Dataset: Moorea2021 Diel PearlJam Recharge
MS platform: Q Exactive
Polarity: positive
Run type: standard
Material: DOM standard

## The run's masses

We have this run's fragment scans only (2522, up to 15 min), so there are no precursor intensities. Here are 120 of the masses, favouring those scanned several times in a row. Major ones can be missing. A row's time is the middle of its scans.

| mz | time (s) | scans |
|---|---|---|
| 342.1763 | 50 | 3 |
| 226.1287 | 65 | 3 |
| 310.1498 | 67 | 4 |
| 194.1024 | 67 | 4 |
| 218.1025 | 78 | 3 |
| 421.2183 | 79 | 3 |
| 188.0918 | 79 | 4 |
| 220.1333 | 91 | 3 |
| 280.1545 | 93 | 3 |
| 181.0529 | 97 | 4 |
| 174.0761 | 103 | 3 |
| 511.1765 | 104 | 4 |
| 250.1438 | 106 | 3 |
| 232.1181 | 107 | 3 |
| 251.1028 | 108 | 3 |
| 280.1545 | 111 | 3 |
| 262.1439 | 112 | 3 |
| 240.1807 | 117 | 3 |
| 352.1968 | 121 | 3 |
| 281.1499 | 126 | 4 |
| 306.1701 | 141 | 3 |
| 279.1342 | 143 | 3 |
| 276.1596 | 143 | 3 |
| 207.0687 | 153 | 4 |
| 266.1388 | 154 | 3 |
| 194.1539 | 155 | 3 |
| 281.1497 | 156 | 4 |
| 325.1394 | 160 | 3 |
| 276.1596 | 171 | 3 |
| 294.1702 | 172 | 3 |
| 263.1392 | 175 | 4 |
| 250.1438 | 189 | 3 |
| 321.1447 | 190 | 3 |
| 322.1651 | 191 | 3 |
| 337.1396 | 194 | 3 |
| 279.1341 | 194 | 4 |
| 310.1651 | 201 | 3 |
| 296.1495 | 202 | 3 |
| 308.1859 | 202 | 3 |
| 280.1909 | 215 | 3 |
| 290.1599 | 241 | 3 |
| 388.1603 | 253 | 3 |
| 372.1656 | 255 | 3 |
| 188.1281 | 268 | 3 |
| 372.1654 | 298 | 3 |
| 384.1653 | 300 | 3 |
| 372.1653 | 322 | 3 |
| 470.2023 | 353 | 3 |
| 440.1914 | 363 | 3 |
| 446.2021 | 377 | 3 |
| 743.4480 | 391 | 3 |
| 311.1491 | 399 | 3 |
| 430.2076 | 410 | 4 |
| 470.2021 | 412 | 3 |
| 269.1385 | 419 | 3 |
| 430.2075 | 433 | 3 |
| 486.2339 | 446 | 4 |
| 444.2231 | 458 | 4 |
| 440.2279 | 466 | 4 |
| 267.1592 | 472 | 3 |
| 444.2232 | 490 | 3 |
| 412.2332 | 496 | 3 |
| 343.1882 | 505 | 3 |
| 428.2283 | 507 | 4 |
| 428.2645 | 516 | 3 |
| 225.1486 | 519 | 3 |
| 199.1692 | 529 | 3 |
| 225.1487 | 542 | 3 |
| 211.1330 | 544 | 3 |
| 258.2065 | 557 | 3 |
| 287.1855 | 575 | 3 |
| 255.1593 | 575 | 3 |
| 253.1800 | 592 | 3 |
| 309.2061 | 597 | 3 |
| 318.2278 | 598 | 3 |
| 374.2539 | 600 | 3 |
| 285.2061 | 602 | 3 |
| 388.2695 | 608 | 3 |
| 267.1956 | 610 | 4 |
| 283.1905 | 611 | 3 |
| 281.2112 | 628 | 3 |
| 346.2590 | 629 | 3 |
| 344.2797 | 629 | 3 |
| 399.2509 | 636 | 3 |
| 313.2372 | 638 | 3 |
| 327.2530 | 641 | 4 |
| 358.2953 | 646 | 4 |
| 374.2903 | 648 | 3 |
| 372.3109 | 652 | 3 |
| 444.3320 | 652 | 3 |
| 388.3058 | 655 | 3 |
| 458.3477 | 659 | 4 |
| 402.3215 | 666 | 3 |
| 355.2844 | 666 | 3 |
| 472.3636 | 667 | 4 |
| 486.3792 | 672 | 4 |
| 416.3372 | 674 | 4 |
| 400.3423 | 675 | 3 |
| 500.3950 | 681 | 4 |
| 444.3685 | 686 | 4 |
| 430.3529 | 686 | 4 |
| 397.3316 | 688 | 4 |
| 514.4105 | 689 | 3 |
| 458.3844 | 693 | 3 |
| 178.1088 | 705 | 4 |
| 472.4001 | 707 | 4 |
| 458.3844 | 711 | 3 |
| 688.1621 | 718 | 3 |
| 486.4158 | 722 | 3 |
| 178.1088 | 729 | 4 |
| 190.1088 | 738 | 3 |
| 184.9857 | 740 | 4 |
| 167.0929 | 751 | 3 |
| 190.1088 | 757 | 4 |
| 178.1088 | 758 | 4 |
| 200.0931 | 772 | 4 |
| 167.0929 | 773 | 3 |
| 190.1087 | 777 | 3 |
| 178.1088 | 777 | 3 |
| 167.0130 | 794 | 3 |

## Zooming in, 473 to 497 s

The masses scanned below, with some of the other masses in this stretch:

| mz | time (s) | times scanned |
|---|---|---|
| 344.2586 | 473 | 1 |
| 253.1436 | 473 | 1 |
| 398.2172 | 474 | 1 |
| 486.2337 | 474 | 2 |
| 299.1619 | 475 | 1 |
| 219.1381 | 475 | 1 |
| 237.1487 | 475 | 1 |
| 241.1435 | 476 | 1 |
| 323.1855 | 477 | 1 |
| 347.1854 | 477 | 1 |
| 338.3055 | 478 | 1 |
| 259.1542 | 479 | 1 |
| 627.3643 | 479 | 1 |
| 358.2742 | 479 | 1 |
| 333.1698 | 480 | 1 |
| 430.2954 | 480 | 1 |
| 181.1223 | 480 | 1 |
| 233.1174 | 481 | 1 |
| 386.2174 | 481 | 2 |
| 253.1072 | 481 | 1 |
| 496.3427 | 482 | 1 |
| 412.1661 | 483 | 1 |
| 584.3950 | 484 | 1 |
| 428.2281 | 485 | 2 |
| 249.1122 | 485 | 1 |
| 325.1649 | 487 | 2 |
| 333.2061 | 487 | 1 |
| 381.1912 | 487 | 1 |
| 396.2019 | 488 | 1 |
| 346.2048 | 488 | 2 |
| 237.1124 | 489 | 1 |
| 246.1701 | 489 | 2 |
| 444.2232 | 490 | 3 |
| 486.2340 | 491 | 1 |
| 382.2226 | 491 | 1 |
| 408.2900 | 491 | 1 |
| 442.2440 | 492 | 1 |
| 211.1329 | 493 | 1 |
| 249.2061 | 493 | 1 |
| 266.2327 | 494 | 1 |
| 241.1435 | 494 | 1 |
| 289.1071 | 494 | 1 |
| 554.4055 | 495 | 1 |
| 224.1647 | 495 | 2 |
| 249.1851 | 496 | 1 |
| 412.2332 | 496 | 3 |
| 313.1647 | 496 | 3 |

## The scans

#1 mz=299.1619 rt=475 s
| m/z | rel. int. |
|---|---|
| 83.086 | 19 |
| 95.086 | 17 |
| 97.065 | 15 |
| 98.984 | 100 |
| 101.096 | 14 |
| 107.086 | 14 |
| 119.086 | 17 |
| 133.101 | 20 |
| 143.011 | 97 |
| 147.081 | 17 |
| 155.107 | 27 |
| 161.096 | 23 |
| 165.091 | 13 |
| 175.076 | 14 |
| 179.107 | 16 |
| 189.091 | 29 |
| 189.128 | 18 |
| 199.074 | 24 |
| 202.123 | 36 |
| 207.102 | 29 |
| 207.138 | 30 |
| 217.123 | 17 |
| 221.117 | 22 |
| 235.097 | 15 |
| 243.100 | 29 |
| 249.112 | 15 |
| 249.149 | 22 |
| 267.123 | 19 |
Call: C12H28O6P+; most likely C12H27O6P as [M+H]+. No structure assigned. (p = 0.93). Likely class: Organic phosphoric acids and derivatives.
Peak formulas, by exact mass: 243.100 = C8H20O6P+ (C4H8 lost); 199.074 = C6H16O5P+ (C6H12O lost); 179.107 = C11H15O2+; 165.091 = C10H13O2+; 161.096 = C11H13O+; 155.107 = C9H15O2+; 147.081 = C10H11O+; 143.011 = C2H8O5P+ (C10H20O lost); 133.101 = C10H13+; 119.086 = C9H11+; 107.086 = C8H11+; 101.096 = C6H13O+ (C6H15O5P lost); 98.984 = H4O4P+; 97.065 = C6H9O+; 95.086 = C7H11+; 83.086 = C6H11+

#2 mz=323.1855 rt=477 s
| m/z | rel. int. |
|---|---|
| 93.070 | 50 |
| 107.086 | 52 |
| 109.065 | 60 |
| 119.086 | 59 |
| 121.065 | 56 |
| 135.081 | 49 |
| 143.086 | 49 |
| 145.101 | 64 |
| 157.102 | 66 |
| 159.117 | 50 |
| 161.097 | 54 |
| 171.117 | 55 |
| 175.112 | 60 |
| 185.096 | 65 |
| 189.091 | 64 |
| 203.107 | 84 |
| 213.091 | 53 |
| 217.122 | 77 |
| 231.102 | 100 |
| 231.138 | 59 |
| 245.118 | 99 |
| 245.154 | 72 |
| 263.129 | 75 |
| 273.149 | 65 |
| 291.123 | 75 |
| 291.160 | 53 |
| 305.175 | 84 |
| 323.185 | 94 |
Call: Composition C18H27O5+; not identified further. (p = 0.98).
Peak formulas, by exact mass: 323.185 = C18H27O5+ precursor; 305.175 = C18H25O4+ (H2O lost); 291.160 = C17H23O4+ (CH4O lost); 273.149 = C17H21O3+; 263.129 = C15H19O4+ (C3H8O lost); 245.154 = C16H21O2+ (C2H6O3 lost); 245.118 = C15H17O3+; 231.138 = C15H19O2+ (C3H8O3 lost); 217.122 = C14H17O2+ (C4H10O3 lost); 203.107 = C13H15O2+ (C5H12O3 lost); 189.091 = C12H13O2+ (C6H14O3 lost); 175.112 = C12H15O+ (C6H12O4 lost); 171.117 = C13H15+ (C5H12O5 lost); 161.097 = C11H13O+ (C7H14O4 lost); 159.117 = C12H15+ (C6H12O5 lost); 157.102 = C12H13+ (C6H14O5 lost); 145.101 = C11H13+ (C7H14O5 lost); 143.086 = C11H11+ (C7H16O5 lost); 135.081 = C9H11O+ (C9H16O4 lost); 121.065 = C8H9O+; 119.086 = C9H11+; 109.065 = C7H9O+; 107.086 = C8H11+; 93.070 = C7H9+

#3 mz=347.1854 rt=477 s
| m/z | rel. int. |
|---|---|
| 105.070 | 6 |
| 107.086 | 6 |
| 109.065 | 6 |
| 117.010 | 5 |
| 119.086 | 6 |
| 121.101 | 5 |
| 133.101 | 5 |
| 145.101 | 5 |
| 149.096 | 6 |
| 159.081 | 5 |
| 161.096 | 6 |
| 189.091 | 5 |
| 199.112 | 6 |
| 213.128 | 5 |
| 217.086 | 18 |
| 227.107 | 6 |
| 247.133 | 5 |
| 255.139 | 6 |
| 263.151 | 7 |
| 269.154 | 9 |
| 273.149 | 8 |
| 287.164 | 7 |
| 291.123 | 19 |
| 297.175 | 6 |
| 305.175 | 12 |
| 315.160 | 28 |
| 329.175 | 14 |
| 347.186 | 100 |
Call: Composition C20H27O5+; not identified further. (p = 1.00).
Peak formulas, by exact mass: 347.186 = C20H27O5+ precursor; 329.175 = C20H25O4+ (H2O lost); 315.160 = C19H23O4+ (CH4O lost); 305.175 = C18H25O4+ (C2H2O lost); 291.123 = C16H19O5+ (C4H8 lost); 287.164 = C18H23O3+ (C2H4O2 lost); 273.149 = C17H21O3+ (C3H6O2 lost); 269.154 = C18H21O2+ (C2H6O3 lost); 255.139 = C17H19O2+ (C3H8O3 lost); 247.133 = C15H19O3+ (C5H8O2 lost); 227.107 = C15H15O2+ (C5H12O3 lost); 217.086 = C13H13O3+ (C7H14O2 lost); 213.128 = C15H17O+ (C5H10O4 lost); 199.112 = C14H15O+ (C6H12O4 lost); 189.091 = C12H13O2+ (C8H14O3 lost); 161.096 = C11H13O+ (C9H14O4 lost); 159.081 = C11H11O+ (C9H16O4 lost); 149.096 = C10H13O+ (C10H14O4 lost); 145.101 = C11H13+; 133.101 = C10H13+; 121.101 = C9H13+; 119.086 = C9H11+; 109.065 = C7H9O+; 107.086 = C8H11+; 105.070 = C8H9+

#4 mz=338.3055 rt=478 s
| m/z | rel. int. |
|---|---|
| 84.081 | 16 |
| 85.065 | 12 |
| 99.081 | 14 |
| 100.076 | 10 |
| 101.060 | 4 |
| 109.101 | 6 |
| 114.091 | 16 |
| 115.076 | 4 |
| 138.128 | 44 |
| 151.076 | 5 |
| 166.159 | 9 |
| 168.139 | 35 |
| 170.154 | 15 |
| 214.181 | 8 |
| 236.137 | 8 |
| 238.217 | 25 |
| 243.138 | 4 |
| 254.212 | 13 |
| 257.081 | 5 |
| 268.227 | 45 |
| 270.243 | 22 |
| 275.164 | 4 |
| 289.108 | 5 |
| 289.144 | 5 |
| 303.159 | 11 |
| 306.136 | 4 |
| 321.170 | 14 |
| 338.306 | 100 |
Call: Composition C21H40NO2+; not identified further. (p = 0.98).
Peak formulas, by exact mass: 338.306 = C21H40NO2+ precursor; 270.243 = C16H32NO2+ (C5H8 lost); 268.227 = C16H30NO2+ (C5H10 lost); 254.212 = C15H28NO2+ (C6H12 lost); 238.217 = C15H28NO+ (C6H12O lost); 214.181 = C12H24NO2+ (C9H16 lost); 170.154 = C10H20NO+ (C11H20O lost); 168.139 = C10H18NO+ (C11H22O lost); 166.159 = C11H20N+ (C10H20O2 lost); 151.076 = C9H11O2+; 138.128 = C9H16N+; 115.076 = C6H11O2+; 114.091 = C6H12NO+; 109.101 = C8H13+; 101.060 = C5H9O2+; 100.076 = C5H10NO+; 99.081 = C6H11O+; 85.065 = C5H9O+; 84.081 = C5H10N+

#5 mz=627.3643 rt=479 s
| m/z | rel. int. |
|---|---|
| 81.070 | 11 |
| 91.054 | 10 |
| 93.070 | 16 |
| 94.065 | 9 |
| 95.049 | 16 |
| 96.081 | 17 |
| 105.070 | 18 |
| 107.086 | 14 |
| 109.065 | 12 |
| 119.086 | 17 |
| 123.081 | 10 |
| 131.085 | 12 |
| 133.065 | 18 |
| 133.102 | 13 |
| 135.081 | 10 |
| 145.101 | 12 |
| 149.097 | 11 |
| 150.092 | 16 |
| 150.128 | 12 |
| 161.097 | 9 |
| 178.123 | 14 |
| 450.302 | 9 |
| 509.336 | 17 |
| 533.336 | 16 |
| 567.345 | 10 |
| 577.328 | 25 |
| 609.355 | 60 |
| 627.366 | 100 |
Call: Tentative composition C35H51N2O8+. (p = 0.72).
Peak formulas, by exact mass: 627.366 = C35H51N2O8+ precursor; 609.355 = C35H49N2O7+ (H2O lost); 577.328 = C34H45N2O6+; 533.336 = C30H47NO7+•; 509.336 = C28H47NO7+•; 450.302 = C29H40NO3+ (C6H11NO5 lost); 178.123 = C11H16NO+; 161.097 = C11H13O+; 150.128 = C10H16N+; 150.092 = C9H12NO+; 149.097 = C10H13O+; 145.101 = C11H13+; 135.081 = C9H11O+; 133.102 = C10H13+; 133.065 = C9H9O+; 131.085 = C10H11+; 123.081 = C8H11O+; 119.086 = C9H11+; 109.065 = C7H9O+; 107.086 = C8H11+; 105.070 = C8H9+; 96.081 = C6H10N+; 95.049 = C6H7O+; 94.065 = C6H8N+; 93.070 = C7H9+; 91.054 = C7H7+; 81.070 = C6H9+

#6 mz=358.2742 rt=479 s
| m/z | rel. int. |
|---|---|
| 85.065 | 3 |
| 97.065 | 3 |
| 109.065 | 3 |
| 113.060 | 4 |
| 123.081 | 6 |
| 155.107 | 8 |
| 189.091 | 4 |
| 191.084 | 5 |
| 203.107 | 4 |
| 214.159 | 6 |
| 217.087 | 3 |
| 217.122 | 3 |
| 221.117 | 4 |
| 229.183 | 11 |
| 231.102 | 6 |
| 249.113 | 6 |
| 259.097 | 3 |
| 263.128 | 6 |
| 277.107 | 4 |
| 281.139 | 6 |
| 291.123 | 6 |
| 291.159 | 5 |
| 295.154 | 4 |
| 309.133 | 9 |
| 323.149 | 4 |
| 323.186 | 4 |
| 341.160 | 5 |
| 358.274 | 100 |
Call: Small ions: 155.107 C9H15O2+, 123.081 C8H11O+, 113.060 C6H9O2+, 109.065 C7H9O+, 97.065 C6H9O+, 85.065 C5H9O+. No formula scored well. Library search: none.

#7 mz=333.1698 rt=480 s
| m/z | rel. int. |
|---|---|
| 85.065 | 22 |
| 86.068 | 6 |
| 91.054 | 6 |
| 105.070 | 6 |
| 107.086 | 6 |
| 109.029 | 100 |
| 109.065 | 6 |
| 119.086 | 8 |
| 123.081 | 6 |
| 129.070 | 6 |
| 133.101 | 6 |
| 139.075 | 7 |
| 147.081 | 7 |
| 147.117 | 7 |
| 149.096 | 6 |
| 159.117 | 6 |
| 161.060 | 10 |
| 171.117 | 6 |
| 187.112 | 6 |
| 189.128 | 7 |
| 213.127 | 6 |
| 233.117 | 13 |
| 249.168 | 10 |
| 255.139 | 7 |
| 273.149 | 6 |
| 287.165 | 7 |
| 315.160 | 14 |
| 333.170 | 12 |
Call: Composition C19H25O5+; not identified further. (p = 1.00).
Peak formulas, by exact mass: 333.170 = C19H25O5+ precursor; 315.160 = C19H23O4+ (H2O lost); 287.165 = C18H23O3+ (CH2O2 lost); 273.149 = C17H21O3+ (C2H4O2 lost); 255.139 = C17H19O2+ (C2H6O3 lost); 233.117 = C14H17O3+ (C5H8O2 lost); 213.127 = C15H17O+ (C4H8O4 lost); 189.128 = C13H17O+ (C6H8O4 lost); 187.112 = C13H15O+ (C6H10O4 lost); 171.117 = C13H15+ (C6H10O5 lost); 161.060 = C10H9O2+ (C9H16O3 lost); 159.117 = C12H15+ (C7H10O5 lost); 149.096 = C10H13O+ (C9H12O4 lost); 147.117 = C11H15+ (C8H10O5 lost); 147.081 = C10H11O+ (C9H14O4 lost); 139.075 = C8H11O2+ (C11H14O3 lost); 133.101 = C10H13+; 129.070 = C10H9+; 123.081 = C8H11O+; 119.086 = C9H11+; 109.065 = C7H9O+; 109.029 = C6H5O2+; 107.086 = C8H11+; 105.070 = C8H9+; 91.054 = C7H7+; 85.065 = C5H9O+

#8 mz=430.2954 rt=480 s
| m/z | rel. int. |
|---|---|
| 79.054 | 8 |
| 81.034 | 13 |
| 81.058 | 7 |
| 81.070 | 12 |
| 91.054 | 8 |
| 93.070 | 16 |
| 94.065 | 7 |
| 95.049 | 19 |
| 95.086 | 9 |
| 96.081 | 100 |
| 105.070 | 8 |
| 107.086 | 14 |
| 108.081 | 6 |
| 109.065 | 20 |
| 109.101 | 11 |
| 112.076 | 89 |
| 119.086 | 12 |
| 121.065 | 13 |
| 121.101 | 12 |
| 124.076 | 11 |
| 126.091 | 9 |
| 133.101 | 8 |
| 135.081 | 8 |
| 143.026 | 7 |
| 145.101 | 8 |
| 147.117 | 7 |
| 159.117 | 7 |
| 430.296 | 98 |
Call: Composition C26H40NO4+; not identified further. (p = 1.00).
Peak formulas, by exact mass: 430.296 = C26H40NO4+ precursor; 159.117 = C12H15+; 147.117 = C11H15+; 145.101 = C11H13+; 135.081 = C9H11O+; 133.101 = C10H13+; 126.091 = C7H12NO+; 124.076 = C7H10NO+; 121.101 = C9H13+; 121.065 = C8H9O+; 119.086 = C9H11+; 112.076 = C6H10NO+; 109.101 = C8H13+; 109.065 = C7H9O+; 108.081 = C7H10N+; 107.086 = C8H11+; 105.070 = C8H9+; 96.081 = C6H10N+; 95.086 = C7H11+; 95.049 = C6H7O+; 94.065 = C6H8N+; 93.070 = C7H9+; 91.054 = C7H7+; 81.070 = C6H9+; 81.034 = C5H5O+; 79.054 = C6H7+

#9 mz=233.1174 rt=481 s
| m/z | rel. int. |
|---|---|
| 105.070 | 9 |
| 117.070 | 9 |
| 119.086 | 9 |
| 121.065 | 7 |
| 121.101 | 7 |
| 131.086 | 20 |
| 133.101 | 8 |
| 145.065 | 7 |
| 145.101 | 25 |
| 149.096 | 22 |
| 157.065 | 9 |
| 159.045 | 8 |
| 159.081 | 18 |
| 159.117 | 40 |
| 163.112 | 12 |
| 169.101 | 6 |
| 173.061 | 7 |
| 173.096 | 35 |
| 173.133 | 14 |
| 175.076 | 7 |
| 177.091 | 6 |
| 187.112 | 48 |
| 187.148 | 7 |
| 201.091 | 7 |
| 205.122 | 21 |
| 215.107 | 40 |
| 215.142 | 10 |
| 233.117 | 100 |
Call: Composition C14H17O3+; not identified further. (p = 1.00).
Peak formulas, by exact mass: 233.117 = C14H17O3+ precursor; 215.107 = C14H15O2+ (H2O lost); 205.122 = C13H17O2+ (CO lost); 201.091 = C13H13O2+ (CH4O lost); 187.112 = C13H15O+ (CH2O2 lost); 177.091 = C11H13O2+ (C3H4O lost); 175.076 = C11H11O2+ (C3H6O lost); 173.096 = C12H13O+ (C2H4O2 lost); 173.061 = C11H9O2+ (C3H8O lost); 169.101 = C13H13+ (CH2O2 + H2O lost); 163.112 = C11H15O+ (C3H2O2 lost); 159.117 = C12H15+ (C2H2O3 lost); 159.081 = C11H11O+ (C3H6O2 lost); 159.045 = C10H7O2+ (C4H10O lost); 157.065 = C11H9O+ (C3H8O2 lost); 149.096 = C10H13O+ (C4H4O2 lost); 145.101 = C11H13+ (C3H4O3 lost); 145.065 = C10H9O+ (C4H8O2 lost); 133.101 = C10H13+ (C4H4O3 lost); 131.086 = C10H11+ (C4H6O3 lost); 121.101 = C9H13+ (C5H4O3 lost); 121.065 = C8H9O+ (C6H8O2 lost); 119.086 = C9H11+ (C5H6O3 lost); 117.070 = C9H9+ (C5H8O3 lost); 105.070 = C8H9+ (C6H8O3 lost)

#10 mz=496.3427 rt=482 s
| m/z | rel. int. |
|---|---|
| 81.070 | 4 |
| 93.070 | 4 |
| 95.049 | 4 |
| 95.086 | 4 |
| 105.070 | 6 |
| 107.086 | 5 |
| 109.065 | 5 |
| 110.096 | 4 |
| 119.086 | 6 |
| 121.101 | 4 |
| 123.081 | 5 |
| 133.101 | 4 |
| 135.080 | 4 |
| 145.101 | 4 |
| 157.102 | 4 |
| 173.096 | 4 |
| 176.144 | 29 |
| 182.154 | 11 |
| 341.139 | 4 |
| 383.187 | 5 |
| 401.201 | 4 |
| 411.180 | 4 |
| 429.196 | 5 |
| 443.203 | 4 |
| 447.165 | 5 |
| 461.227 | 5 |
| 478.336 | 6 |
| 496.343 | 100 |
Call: Composition C31H46NO4+; not identified further. (p = 0.99).
Peak formulas, by exact mass: 496.343 = C31H46NO4+ precursor; 182.154 = C11H20NO+; 176.144 = C12H18N+; 173.096 = C12H13O+; 157.102 = C12H13+; 145.101 = C11H13+; 135.080 = C9H11O+; 133.101 = C10H13+; 123.081 = C8H11O+; 121.101 = C9H13+; 119.086 = C9H11+; 110.096 = C7H12N+; 109.065 = C7H9O+; 107.086 = C8H11+; 105.070 = C8H9+; 95.086 = C7H11+; 95.049 = C6H7O+; 93.070 = C7H9+; 81.070 = C6H9+

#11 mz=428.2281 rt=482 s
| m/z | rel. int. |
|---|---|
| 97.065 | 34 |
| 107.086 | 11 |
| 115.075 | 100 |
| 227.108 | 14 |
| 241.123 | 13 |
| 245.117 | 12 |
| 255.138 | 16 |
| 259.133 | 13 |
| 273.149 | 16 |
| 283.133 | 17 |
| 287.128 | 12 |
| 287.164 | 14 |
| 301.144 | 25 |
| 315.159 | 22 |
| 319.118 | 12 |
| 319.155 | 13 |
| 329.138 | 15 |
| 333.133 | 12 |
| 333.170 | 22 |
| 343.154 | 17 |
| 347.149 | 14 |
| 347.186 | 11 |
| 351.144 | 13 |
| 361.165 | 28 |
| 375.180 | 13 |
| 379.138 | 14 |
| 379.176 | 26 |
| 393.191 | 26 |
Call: C21H34NO8+; most likely C21H30O8 as [M+NH4]+. No structure assigned. (p = 0.97).
Peak formulas, by exact mass: 393.191 = C21H29O7+ (H2O + NH3 lost); 379.176 = C20H27O7+; 375.180 = C21H27O6+ (2 H2O + NH3 lost); 361.165 = C20H25O6+; 351.144 = C18H23O7+; 347.186 = C20H27O5+; 347.149 = C19H23O6+; 343.154 = C20H23O5+; 333.170 = C19H25O5+; 333.133 = C18H21O6+; 329.138 = C19H21O5+; 319.155 = C18H23O5+; 315.159 = C19H23O4+; 301.144 = C18H21O4+; 287.164 = C18H23O3+; 283.133 = C18H19O3+; 227.108 = C15H15O2+; 115.075 = C6H11O2+; 107.086 = C8H11+; 97.065 = C6H9O+

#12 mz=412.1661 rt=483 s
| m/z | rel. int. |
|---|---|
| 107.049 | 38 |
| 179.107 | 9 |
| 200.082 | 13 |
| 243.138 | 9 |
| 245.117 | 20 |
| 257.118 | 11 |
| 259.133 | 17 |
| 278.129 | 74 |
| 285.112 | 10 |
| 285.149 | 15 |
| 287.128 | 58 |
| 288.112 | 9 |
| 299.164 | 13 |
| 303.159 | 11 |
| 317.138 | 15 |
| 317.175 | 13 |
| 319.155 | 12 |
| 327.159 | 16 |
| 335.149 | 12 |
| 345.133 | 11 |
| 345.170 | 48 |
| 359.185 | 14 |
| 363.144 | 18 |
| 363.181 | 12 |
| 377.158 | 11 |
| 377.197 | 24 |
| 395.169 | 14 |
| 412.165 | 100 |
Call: Small ions: 107.049 C7H7O+. No formula scored well. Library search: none.

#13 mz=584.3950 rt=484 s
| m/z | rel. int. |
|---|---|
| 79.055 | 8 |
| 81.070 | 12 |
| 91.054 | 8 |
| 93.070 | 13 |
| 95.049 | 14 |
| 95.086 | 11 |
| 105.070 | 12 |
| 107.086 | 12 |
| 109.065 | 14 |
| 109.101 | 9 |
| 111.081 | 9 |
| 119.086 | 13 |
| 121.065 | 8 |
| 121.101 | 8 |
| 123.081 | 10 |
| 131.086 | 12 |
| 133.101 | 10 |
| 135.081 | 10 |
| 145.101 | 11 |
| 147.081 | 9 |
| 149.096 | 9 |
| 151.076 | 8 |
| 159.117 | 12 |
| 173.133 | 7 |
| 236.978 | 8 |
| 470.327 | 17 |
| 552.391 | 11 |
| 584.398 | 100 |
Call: Composition C35H54NO6+; not identified further. (p = 0.99).
Peak formulas, by exact mass: 584.398 = C35H54NO6+ precursor; 470.327 = C29H44NO4+ (C6H10O2 lost); 173.133 = C13H17+; 159.117 = C12H15+; 151.076 = C9H11O2+; 149.096 = C10H13O+; 147.081 = C10H11O+; 145.101 = C11H13+; 135.081 = C9H11O+; 133.101 = C10H13+; 131.086 = C10H11+; 123.081 = C8H11O+; 121.101 = C9H13+; 121.065 = C8H9O+; 119.086 = C9H11+; 111.081 = C7H11O+; 109.101 = C8H13+; 109.065 = C7H9O+; 107.086 = C8H11+; 105.070 = C8H9+; 95.086 = C7H11+; 95.049 = C6H7O+; 93.070 = C7H9+; 91.054 = C7H7+; 81.070 = C6H9+; 79.055 = C6H7+

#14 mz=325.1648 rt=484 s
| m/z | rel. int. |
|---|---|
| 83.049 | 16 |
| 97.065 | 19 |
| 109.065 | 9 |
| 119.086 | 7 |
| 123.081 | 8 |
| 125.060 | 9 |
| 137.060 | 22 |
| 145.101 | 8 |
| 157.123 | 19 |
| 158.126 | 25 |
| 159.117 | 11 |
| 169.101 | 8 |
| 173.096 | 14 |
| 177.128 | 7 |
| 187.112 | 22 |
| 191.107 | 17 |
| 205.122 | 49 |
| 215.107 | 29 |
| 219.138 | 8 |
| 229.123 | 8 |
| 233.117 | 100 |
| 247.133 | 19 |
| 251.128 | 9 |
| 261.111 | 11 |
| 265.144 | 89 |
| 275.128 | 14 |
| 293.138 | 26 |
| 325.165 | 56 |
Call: C17H25O6+; most likely C17H24O6 as [M+H]+. No structure assigned. (p = 0.88).
Peak formulas, by exact mass: 325.165 = C17H25O6+ precursor; 293.138 = C16H21O5+ (CH4O lost); 275.128 = C16H19O4+; 265.144 = C15H21O4+ (C2H4O2 lost); 251.128 = C14H19O4+ (C3H6O2 lost); 247.133 = C15H19O3+ (C2H6O3 lost); 233.117 = C14H17O3+ (C3H8O3 lost); 229.123 = C15H17O2+; 219.138 = C14H19O2+ (C3H6O4 lost); 215.107 = C14H15O2+; 205.122 = C13H17O2+ (C4H8O4 lost); 191.107 = C12H15O2+ (C5H10O4 lost); 187.112 = C13H15O+ (C4H10O5 lost); 177.128 = C12H17O+ (C5H8O5 lost); 173.096 = C12H13O+ (C5H12O5 lost); 169.101 = C13H13+; 159.117 = C12H15+ (C5H10O6 lost); 157.123 = C9H17O2+ (C8H8O4 lost); 145.101 = C11H13+ (C6H12O6 lost); 137.060 = C8H9O2+ (C9H16O4 lost); 125.060 = C7H9O2+; 123.081 = C8H11O+; 119.086 = C9H11+; 109.065 = C7H9O+; 97.065 = C6H9O+; 83.049 = C5H7O+

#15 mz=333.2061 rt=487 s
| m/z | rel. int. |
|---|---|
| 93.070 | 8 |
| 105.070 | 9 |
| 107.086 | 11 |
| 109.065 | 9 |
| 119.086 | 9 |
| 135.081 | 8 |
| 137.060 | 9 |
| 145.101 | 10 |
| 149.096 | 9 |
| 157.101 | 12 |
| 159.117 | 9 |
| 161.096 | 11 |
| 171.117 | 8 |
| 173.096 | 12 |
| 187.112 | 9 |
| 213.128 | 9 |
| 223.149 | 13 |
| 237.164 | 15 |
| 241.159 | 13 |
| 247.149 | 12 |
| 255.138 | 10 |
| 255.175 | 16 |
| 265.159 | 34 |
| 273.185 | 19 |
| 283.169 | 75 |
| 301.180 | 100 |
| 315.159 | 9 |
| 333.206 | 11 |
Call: C20H29O4+; most likely C20H28O4 as [M+H]+. No structure assigned. (p = 0.71).
Peak formulas, by exact mass: 333.206 = C20H29O4+ precursor; 301.180 = C19H25O3+ (CH4O lost); 283.169 = C19H23O2+; 273.185 = C18H25O2+ (C2H4O2 lost); 265.159 = C19H21O+; 255.175 = C18H23O+ (C2H6O3 lost); 255.138 = C17H19O2+; 247.149 = C19H19+; 241.159 = C17H21O+ (C3H8O3 lost); 237.164 = C18H21+; 223.149 = C17H19+; 213.128 = C15H17O+ (C5H12O3 lost); 187.112 = C13H15O+ (C7H14O3 lost); 173.096 = C12H13O+ (C8H16O3 lost); 171.117 = C13H15+ (C7H14O4 lost); 161.096 = C11H13O+ (C9H16O3 lost); 159.117 = C12H15+ (C8H14O4 lost); 157.101 = C12H13+ (C8H16O4 lost); 149.096 = C10H13O+ (C10H16O3 lost); 145.101 = C11H13+ (C9H16O4 lost); 137.060 = C8H9O2+ (C12H20O2 lost); 135.081 = C9H11O+ (C11H18O3 lost); 119.086 = C9H11+; 109.065 = C7H9O+; 107.086 = C8H11+; 105.070 = C8H9+; 93.070 = C7H9+

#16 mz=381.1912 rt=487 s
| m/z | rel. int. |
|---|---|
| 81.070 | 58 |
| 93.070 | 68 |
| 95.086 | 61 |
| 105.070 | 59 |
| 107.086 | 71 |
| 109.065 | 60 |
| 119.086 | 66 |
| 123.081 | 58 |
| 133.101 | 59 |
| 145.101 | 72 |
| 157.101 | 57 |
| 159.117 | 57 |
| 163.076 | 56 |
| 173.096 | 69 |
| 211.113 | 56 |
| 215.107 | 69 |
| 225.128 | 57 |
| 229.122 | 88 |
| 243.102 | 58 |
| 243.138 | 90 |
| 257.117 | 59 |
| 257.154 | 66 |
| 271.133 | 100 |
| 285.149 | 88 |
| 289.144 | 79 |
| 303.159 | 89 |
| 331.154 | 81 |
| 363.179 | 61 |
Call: C20H29O7+; most likely C20H28O7 as [M+H]+. No structure assigned. (p = 0.95).
Peak formulas, by exact mass: 331.154 = C19H23O5+; 303.159 = C18H23O4+ (C2H6O3 lost); 289.144 = C17H21O4+ (C3H8O3 lost); 285.149 = C18H21O3+; 271.133 = C17H19O3+; 257.154 = C17H21O2+ (C3H8O5 lost); 243.138 = C16H19O2+ (C4H10O5 lost); 229.122 = C15H17O2+ (C5H12O5 lost); 215.107 = C14H15O2+ (C6H14O5 lost); 173.096 = C12H13O+; 163.076 = C10H11O2+; 159.117 = C12H15+; 157.101 = C12H13+; 145.101 = C11H13+; 133.101 = C10H13+; 123.081 = C8H11O+; 119.086 = C9H11+; 109.065 = C7H9O+; 107.086 = C8H11+; 105.070 = C8H9+; 95.086 = C7H11+; 93.070 = C7H9+; 81.070 = C6H9+

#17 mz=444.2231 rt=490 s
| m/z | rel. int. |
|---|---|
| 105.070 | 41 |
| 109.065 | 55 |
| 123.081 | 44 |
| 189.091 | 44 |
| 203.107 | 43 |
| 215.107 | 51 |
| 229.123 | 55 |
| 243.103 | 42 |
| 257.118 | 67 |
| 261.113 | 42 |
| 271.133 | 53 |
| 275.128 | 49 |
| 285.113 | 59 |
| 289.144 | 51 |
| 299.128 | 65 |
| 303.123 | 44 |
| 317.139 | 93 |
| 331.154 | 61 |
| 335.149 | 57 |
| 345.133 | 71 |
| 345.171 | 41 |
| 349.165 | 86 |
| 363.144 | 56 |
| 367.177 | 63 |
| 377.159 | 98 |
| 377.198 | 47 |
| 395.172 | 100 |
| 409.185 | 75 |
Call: C21H34NO9+; most likely C21H30O9 as [M+NH4]+. No structure assigned. (p = 0.94).
Peak formulas, by exact mass: 409.185 = C21H29O8+ (H2O + NH3 lost); 377.159 = C20H25O7+; 363.144 = C19H23O7+; 349.165 = C19H25O6+; 345.171 = C20H25O5+; 345.133 = C19H21O6+; 335.149 = C18H23O6+; 331.154 = C19H23O5+; 317.139 = C18H21O5+; 299.128 = C18H19O4+; 229.123 = C15H17O2+; 215.107 = C14H15O2+; 203.107 = C13H15O2+; 189.091 = C12H13O2+; 123.081 = C8H11O+; 109.065 = C7H9O+; 105.070 = C8H9+

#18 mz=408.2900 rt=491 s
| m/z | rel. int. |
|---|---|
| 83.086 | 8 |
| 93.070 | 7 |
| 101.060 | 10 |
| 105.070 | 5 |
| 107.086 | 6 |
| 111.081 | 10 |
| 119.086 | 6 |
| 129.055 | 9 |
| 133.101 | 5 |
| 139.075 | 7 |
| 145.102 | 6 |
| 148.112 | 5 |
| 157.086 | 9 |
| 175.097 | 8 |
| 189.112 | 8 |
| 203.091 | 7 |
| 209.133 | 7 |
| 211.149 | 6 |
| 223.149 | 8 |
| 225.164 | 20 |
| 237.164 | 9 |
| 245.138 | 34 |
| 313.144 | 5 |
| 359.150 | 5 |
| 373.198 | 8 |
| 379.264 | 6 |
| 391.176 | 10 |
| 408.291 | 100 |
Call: Tentative composition C27H38NO2+. (p = 0.52).
Peak formulas, by exact mass: 408.291 = C27H38NO2+ precursor; 379.264 = C26H35O2+ (CH3N lost); 237.164 = C18H21+ (C9H17NO2 lost); 225.164 = C17H21+ (C10H17NO2 lost); 223.149 = C17H19+ (C10H19NO2 lost); 211.149 = C16H19+ (C11H19NO2 lost); 209.133 = C16H17+ (C11H21NO2 lost); 148.112 = C10H14N+; 145.102 = C11H13+; 139.075 = C8H11O2+; 133.101 = C10H13+; 119.086 = C9H11+; 111.081 = C7H11O+; 107.086 = C8H11+; 105.070 = C8H9+; 101.060 = C5H9O2+; 93.070 = C7H9+; 83.086 = C6H11+

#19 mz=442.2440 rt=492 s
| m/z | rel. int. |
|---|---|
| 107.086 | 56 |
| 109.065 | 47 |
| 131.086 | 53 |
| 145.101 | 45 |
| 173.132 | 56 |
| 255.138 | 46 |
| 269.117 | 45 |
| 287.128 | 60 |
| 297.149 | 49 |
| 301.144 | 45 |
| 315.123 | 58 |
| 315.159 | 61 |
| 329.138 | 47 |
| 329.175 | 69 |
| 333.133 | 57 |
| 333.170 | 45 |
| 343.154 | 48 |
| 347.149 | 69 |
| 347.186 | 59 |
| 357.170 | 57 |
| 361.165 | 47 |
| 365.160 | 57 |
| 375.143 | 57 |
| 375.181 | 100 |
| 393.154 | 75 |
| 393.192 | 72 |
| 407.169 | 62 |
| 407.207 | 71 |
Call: Composition C22H36NO8+; not identified further. (p = 0.99).
Peak formulas, by exact mass: 407.207 = C22H31O7+ (H2O + NH3 lost); 393.192 = C21H29O7+; 375.181 = C21H27O6+; 365.160 = C19H25O7+; 361.165 = C20H25O6+; 357.170 = C21H25O5+; 347.186 = C20H27O5+; 347.149 = C19H23O6+; 343.154 = C20H23O5+; 333.170 = C19H25O5+; 329.175 = C20H25O4+; 329.138 = C19H21O5+; 315.159 = C19H23O4+; 297.149 = C19H21O3+; 173.132 = C13H17+; 145.101 = C11H13+; 131.086 = C10H11+; 109.065 = C7H9O+; 107.086 = C8H11+

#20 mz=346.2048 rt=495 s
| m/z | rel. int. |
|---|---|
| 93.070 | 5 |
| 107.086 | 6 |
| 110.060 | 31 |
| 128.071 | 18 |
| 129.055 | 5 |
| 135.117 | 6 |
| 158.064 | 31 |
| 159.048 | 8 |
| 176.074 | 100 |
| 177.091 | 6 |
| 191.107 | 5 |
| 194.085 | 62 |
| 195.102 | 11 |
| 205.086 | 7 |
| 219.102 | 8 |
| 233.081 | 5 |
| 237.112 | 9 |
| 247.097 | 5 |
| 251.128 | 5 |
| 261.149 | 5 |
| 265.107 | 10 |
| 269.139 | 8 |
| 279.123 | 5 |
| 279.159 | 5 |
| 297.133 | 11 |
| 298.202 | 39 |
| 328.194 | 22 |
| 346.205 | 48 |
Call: Tentative composition C17H32NO4S+. (p = 0.87).
Peak formulas, by exact mass: 346.205 = C17H32NO4S+ precursor; 328.194 = C17H30NO3S+ (H2O lost); 298.202 = C16H28NO4+ (CH4S lost); 195.102 = C11H15O3+; 194.085 = C7H16NO3S+ (C10H16O lost); 177.091 = C11H13O2+; 176.074 = C7H14NO2S+ (C10H18O2 lost); 159.048 = C7H11O2S+ (C10H21NO2 lost); 158.064 = C7H12NOS+ (C10H20O3 lost); 135.117 = C10H15+; 129.055 = C6H9O3+; 128.071 = C6H10NO2+; 110.060 = C6H8NO+; 107.086 = C8H11+; 93.070 = C7H9+

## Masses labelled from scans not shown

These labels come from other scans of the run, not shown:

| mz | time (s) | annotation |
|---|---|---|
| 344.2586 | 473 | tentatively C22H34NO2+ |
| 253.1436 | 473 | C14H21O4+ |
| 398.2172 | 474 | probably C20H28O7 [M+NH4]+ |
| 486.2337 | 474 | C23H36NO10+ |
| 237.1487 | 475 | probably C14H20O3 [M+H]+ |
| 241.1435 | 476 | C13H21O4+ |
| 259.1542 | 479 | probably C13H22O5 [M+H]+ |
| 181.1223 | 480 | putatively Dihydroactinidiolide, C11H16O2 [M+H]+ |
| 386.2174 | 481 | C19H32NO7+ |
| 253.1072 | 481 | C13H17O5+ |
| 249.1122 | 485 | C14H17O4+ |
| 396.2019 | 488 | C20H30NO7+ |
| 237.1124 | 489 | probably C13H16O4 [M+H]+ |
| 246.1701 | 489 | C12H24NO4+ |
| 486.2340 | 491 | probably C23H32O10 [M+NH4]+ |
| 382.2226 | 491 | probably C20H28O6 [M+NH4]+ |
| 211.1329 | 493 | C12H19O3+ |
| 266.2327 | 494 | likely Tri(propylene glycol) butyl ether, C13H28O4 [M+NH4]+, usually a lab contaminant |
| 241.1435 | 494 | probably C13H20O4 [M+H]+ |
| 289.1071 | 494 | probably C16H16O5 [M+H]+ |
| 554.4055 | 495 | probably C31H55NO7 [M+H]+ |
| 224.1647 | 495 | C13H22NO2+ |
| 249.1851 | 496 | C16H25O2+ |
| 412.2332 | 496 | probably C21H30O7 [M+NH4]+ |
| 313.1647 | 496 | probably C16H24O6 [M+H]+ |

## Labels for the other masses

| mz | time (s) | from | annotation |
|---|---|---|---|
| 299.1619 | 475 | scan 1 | probably C12H27O6P [M+H]+ |
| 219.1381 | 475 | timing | probably [M+H-H2O]+ of the molecule that gives 237.1487 (C14H20O3) |
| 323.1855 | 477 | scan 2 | C18H27O5+ |
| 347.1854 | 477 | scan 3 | C20H27O5+ |
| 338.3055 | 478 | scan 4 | C21H40NO2+ |
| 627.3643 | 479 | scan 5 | tentatively C35H51N2O8+ |
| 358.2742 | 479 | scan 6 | no label |
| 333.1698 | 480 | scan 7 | C19H25O5+ |
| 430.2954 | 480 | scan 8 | C26H40NO4+ |
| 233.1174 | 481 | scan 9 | C14H17O3+ |
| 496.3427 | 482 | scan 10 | C31H46NO4+ |
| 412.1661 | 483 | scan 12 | no label |
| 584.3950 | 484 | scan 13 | C35H54NO6+ |
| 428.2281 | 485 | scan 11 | probably C21H30O8 [M+NH4]+ |
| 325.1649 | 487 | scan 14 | probably C17H24O6 [M+H]+ |
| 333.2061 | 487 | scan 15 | probably C20H28O4 [M+H]+ |
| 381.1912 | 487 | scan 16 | probably C20H28O7 [M+H]+ |
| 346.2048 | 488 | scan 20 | tentatively C17H32NO4S+ |
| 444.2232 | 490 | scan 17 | probably C21H30O9 [M+NH4]+ |
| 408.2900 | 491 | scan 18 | tentatively C27H38NO2+ |
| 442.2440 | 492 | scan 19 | C22H36NO8+ |
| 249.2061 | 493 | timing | probably [M+H]+ of the molecule that gives 266.2327 (likely Tri(propylene glycol) butyl ether), usually a lab contaminant |

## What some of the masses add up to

- At 475 s, 2 masses probably come from one molecule, C14H20O3: 237.1487 [M+H]+ and 219.1381 [M+H-H2O]+.
- At 494 s, 2 masses probably come from one molecule, likely Tri(propylene glycol) butyl ether (C13H28O4), usually a lab contaminant: 266.2327 [M+NH4]+ and 249.2061 [M+H]+.